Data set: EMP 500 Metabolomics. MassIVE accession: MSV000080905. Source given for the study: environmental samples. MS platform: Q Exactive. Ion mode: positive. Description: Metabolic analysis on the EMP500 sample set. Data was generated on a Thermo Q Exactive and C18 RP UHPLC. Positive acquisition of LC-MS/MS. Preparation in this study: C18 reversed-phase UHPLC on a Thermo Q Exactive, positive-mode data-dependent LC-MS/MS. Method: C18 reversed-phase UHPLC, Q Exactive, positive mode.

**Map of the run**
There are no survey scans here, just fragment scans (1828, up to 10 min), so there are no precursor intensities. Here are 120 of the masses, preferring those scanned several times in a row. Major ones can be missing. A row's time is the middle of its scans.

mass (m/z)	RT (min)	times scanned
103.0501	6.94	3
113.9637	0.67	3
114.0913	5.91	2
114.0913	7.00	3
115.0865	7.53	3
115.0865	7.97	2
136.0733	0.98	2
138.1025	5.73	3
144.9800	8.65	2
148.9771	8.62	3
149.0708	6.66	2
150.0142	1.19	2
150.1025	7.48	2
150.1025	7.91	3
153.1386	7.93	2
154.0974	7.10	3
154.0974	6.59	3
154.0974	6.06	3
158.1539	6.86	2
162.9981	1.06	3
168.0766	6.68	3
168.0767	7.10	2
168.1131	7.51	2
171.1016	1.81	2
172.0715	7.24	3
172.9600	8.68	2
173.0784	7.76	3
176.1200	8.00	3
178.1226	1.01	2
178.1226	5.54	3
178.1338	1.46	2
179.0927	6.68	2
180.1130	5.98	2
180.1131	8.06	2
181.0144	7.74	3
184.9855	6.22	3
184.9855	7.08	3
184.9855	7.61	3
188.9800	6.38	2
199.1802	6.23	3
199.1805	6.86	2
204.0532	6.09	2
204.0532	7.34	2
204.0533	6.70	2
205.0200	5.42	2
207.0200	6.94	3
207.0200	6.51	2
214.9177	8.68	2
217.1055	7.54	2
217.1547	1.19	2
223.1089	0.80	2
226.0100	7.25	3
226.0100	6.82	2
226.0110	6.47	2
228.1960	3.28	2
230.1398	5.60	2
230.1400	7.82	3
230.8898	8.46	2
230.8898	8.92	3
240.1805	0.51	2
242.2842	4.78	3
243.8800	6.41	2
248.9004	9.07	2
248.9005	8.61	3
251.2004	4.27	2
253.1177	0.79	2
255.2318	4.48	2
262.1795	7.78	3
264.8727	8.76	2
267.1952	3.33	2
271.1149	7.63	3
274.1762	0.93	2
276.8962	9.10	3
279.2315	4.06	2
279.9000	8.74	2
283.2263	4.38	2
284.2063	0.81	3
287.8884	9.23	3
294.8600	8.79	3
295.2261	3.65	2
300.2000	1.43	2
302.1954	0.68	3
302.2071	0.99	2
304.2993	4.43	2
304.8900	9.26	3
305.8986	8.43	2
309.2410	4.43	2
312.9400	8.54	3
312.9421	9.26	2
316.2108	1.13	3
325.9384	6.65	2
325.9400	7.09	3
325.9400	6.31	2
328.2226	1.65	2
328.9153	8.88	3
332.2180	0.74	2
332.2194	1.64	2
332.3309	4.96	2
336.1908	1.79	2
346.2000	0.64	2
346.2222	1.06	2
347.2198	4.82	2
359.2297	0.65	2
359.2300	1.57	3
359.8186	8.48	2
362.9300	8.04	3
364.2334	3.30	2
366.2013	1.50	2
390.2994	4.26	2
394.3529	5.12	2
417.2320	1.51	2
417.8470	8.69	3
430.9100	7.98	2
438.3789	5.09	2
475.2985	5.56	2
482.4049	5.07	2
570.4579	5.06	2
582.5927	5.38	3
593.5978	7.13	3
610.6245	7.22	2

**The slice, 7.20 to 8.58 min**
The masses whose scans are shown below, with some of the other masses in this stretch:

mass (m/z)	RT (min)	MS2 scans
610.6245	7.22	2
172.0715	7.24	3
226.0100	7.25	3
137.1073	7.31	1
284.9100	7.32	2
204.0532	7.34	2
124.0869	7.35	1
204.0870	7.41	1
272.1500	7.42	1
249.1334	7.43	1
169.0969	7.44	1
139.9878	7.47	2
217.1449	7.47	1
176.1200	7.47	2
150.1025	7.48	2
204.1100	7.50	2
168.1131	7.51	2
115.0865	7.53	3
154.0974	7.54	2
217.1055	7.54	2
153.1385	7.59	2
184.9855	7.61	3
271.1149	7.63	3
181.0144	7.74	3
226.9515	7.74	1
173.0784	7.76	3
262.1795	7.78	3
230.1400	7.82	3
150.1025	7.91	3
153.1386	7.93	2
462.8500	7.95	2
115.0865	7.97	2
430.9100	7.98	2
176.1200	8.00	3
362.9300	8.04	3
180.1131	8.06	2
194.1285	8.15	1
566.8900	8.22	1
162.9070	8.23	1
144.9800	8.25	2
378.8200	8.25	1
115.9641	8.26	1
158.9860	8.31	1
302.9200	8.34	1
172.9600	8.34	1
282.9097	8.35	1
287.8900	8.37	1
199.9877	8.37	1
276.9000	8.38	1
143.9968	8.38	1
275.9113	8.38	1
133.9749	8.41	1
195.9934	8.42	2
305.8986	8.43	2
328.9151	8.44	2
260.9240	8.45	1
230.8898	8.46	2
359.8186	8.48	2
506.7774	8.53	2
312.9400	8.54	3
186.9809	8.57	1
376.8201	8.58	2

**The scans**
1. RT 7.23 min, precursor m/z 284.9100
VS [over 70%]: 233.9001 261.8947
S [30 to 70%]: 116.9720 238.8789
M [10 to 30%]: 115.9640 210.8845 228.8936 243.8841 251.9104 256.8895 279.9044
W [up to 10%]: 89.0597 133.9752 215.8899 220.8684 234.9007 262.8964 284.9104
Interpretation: Likely inorganic or metal-containing ion. Estimated probability 0.80.

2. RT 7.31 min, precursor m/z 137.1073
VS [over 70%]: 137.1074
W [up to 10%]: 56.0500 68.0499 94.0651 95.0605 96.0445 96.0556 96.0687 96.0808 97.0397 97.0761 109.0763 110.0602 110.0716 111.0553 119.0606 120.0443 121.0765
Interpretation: The ion is C8H13N2+. Estimated probability 1.00.
Peak assignments:
137.1074 precursor
121.0765 C7H9N2+ (loss of CH4)
109.0763 C6H9N2+ (loss of C2H4)
97.0761 C5H9N2+ (loss of C3H4)
96.0808 C6H10N+ (loss of C2H3N)
95.0605 C5H7N2+ (loss of C3H6)
94.0651 C6H8N+ (loss of C2H5N)
68.0499 C4H6N+ (loss of C4H7N)
56.0500 C3H6N+ (loss of C5H7N)

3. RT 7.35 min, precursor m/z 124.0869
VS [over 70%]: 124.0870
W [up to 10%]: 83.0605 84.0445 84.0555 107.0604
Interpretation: The ion is C6H10N3+. Estimated probability 1.00. Class: Diazines.
Peak assignments:
124.0870 precursor
107.0604 C6H7N2+ (loss of NH3)
84.0555 C3H6N3+ (loss of C3H4)
83.0605 C4H7N2+ (loss of C2H3N)

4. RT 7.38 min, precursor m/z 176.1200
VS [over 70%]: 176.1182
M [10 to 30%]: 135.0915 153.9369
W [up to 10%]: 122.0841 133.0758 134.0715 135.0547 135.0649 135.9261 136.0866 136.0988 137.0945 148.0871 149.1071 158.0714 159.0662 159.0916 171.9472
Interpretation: Fragments with one fitting formula: 159.0916 C10H11N2+, 149.1071 C9H13N2+, 148.0871 C8H10N3+, 135.0915 C8H11N2+, 134.0715 C7H8N3+.

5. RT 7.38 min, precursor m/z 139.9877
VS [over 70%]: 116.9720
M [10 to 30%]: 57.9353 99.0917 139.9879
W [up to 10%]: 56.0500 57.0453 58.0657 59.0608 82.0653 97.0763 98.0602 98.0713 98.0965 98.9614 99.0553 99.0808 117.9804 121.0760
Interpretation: Likely nickel adduct ion: NiC4H6N2+. Estimated probability 0.60.

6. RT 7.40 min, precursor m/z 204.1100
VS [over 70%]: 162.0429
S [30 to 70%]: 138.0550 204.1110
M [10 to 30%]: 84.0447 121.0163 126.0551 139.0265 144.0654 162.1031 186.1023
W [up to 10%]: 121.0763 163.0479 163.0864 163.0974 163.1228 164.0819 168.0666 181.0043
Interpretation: Fragments with one fitting formula: 144.0654 C6H10NO3+, 84.0447 C4H6NO+.

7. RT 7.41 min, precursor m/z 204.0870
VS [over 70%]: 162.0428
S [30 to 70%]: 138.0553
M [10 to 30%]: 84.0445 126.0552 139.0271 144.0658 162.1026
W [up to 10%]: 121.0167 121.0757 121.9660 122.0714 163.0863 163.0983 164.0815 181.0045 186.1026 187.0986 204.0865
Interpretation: The ion is C8H14NO5+.

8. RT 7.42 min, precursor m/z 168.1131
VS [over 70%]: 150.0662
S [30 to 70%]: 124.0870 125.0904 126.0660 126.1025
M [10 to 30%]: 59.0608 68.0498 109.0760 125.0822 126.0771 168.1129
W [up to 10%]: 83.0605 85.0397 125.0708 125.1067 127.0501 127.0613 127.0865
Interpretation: Ion formula probably C8H14N3O+. Estimated probability 0.59.
Peak assignments:
168.1129 precursor
127.0865 C6H11N2O+ (loss of C2H3N)
126.1025 C6H12N3+ (loss of C2H2O)
126.0660 C5H8N3O+ (loss of C3H6)
125.1067 C7H13N2+ (loss of HNCO)
125.0708 C6H9N2O+ (loss of C2H5N)
124.0870 C6H10N3+ (loss of C2H4O)
109.0760 C6H9N2+ (loss of C2H5NO)
85.0397 C3H5N2O+ (loss of C5H9N)
83.0605 C4H7N2+ (loss of C4H7NO)
68.0498 C4H6N+
59.0608 C2H7N2+

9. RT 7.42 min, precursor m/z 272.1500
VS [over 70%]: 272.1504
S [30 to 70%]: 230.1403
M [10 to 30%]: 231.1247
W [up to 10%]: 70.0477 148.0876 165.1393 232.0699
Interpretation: Ion formula probably C14H18N5O+. This ion alone may not settle the call. Estimated probability 0.77.
Peak assignments:
272.1504 precursor
231.1247 C12H15N4O+ (loss of C2H3N)
230.1403 C12H16N5+ (loss of C2H2O)
148.0876 C8H10N3+

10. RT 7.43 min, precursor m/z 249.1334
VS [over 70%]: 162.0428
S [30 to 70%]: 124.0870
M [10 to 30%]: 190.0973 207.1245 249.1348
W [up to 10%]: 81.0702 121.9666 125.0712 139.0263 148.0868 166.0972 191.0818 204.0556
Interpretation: Fragments with one fitting formula: 166.0972 C8H12N3O+, 124.0870 C6H10N3+. Tentative formulas, best first: C12H17N4O2+ 0.20.

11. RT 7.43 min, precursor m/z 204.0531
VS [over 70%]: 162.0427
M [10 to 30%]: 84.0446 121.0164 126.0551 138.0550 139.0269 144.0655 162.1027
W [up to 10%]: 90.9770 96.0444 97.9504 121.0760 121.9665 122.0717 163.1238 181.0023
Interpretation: Likely calcium adduct ion: CaC4H12N4O3+. Estimated probability 0.60.

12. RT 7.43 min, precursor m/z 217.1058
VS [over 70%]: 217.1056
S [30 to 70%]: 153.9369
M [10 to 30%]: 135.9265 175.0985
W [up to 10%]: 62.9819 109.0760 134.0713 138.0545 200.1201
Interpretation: Likely inorganic or metal-containing ion. Estimated probability 0.80.

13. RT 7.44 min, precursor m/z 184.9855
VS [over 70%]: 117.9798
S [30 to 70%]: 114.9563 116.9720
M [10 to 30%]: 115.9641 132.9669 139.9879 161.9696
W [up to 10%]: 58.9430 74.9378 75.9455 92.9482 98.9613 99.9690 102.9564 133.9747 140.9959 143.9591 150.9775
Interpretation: Likely inorganic or metal-containing ion. Estimated probability 0.80.

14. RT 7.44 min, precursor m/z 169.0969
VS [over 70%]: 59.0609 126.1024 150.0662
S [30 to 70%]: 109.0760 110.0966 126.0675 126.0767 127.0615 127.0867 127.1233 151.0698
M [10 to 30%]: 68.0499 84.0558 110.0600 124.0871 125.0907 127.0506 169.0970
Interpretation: Ion formula probably C8H13N2O2+.

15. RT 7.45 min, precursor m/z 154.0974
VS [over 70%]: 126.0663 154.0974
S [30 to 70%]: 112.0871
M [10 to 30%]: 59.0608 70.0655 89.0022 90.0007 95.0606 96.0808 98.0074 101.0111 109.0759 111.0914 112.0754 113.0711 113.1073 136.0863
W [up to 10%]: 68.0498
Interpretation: Ion C7H12N3O+, likely [M+H]+ of C7H11N3O; structure open. Estimated probability 0.86.
Structure candidates for C7H11N3O [M+H]+, most likely first:
N-Acetylhistamine, CC(=O)NCCc1c[nH]cn1 0.34
not listed 0.66
Peak assignments:
154.0974 precursor
136.0863 C7H10N3+ (loss of H2O)
126.0663 C5H8N3O+ (loss of C2H4)
113.0711 C5H9N2O+ (loss of C2H3N)
112.0871 C5H10N3+ (loss of C2H2O)
112.0754 C6H10NO+ (loss of CH2N2)
111.0914 C6H11N2+ (loss of HNCO)
109.0759 C6H9N2+ (loss of CH3NO)
96.0808 C6H10N+ (loss of CH2N2O)
95.0606 C5H7N2+ (loss of C2H5NO)
70.0655 C4H8N+ (loss of C3H4N2O)
68.0498 C4H6N+ (loss of C3H6N2O)
59.0608 C2H7N2+ (loss of C5H5NO)

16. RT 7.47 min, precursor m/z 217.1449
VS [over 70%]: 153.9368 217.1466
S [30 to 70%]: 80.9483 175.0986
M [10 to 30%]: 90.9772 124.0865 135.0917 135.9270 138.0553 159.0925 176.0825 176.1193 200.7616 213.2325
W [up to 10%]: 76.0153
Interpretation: Ion formula probably C12H17N4+. This ion alone may not settle the call.

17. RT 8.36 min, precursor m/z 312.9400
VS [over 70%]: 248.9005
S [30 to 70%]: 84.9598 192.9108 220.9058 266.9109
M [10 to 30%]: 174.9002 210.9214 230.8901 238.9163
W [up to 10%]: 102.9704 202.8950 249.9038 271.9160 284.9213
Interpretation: Likely inorganic or metal-containing ion. Estimated probability 0.80.

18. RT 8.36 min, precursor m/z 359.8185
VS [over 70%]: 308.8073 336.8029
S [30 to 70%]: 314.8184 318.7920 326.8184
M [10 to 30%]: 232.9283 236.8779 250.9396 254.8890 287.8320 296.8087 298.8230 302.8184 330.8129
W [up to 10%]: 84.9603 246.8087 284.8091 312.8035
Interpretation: Likely inorganic or metal-containing ion. Estimated probability 0.80.

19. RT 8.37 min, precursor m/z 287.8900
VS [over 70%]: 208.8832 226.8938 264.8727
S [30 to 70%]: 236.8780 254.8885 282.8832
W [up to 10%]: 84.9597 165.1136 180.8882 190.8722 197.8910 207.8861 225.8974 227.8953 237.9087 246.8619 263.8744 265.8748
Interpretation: Likely inorganic or metal-containing ion. Estimated probability 0.80.

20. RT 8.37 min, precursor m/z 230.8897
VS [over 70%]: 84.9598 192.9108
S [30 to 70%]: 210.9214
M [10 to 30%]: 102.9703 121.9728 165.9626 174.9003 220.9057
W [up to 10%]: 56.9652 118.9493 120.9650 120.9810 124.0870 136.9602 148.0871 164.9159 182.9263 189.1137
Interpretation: Likely inorganic or metal-containing ion. Estimated probability 0.80.

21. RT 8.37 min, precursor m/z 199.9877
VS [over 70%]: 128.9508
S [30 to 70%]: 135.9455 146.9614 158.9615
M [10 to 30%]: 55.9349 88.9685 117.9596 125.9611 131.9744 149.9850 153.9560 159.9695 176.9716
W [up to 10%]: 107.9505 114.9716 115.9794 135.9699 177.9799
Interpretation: Likely inorganic or metal-containing ion. Estimated probability 0.80.

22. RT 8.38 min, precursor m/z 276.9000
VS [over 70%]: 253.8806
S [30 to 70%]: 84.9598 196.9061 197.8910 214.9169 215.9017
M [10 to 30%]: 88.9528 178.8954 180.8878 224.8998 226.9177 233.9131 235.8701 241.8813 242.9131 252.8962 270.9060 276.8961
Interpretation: Likely inorganic or metal-containing ion. Estimated probability 0.80.

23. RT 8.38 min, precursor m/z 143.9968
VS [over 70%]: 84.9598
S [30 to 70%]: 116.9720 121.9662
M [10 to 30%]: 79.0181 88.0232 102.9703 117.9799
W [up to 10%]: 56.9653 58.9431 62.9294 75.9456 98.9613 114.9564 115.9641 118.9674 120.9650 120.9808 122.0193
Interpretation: Likely inorganic or metal-containing ion. Estimated probability 0.80.

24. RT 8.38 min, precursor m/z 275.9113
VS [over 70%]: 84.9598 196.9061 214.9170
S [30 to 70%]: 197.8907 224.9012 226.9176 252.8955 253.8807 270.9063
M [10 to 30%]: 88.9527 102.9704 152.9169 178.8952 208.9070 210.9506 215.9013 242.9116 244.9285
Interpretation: Likely inorganic or metal-containing ion. Estimated probability 0.80.

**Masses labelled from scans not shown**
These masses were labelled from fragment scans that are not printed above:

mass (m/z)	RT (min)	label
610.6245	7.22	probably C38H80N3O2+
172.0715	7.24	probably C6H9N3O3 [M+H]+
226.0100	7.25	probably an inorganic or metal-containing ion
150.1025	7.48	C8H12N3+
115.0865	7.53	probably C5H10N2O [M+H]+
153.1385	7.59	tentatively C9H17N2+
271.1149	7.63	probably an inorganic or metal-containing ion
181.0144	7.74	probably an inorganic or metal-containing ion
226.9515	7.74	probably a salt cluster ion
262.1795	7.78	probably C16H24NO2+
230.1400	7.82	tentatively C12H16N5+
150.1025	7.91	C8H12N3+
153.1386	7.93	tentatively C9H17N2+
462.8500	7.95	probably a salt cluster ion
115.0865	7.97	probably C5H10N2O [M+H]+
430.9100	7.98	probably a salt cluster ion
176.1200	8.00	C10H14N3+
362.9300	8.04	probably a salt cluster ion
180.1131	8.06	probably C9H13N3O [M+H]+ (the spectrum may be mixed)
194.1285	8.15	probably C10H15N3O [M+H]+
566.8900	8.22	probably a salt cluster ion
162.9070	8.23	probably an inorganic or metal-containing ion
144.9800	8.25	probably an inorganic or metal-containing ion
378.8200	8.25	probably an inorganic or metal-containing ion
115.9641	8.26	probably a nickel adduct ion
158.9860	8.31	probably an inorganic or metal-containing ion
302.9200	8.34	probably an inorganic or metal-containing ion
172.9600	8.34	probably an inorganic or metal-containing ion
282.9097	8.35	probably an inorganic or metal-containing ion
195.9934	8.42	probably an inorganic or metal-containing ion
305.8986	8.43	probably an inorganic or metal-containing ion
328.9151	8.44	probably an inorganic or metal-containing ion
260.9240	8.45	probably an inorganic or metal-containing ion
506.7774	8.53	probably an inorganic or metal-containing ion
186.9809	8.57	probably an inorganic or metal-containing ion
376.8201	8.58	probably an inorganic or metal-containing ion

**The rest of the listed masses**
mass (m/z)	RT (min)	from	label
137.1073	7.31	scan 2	C8H13N2+
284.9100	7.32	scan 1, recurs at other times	probably an inorganic or metal-containing ion (perhaps background, or a peak's tail)
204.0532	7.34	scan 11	probably a calcium adduct ion
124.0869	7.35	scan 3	C6H10N3+
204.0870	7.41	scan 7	probably C8H14NO5+
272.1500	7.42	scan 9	tentatively C14H18N5O+
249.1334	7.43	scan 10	not assigned
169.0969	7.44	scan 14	tentatively C8H13N2O2+
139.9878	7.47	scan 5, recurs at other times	probably a nickel adduct ion (perhaps background, or a peak's tail)
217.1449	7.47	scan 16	tentatively C12H17N4+
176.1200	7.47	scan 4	not assigned
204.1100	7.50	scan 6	not assigned
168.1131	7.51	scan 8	tentatively C8H14N3O+
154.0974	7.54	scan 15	probably C7H11N3O [M+H]+
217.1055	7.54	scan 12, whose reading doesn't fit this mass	not assigned
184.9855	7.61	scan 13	probably an inorganic or metal-containing ion
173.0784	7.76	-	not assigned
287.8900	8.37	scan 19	probably an inorganic or metal-containing ion
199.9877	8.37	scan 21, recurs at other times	probably an inorganic or metal-containing ion (perhaps background, or a peak's tail)
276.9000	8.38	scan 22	probably an inorganic or metal-containing ion
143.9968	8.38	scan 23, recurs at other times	probably an inorganic or metal-containing ion (perhaps background, or a peak's tail)
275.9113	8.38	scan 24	probably an inorganic or metal-containing ion
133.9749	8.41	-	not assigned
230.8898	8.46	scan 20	probably an inorganic or metal-containing ion
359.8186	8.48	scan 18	probably an inorganic or metal-containing ion
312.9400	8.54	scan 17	probably an inorganic or metal-containing ion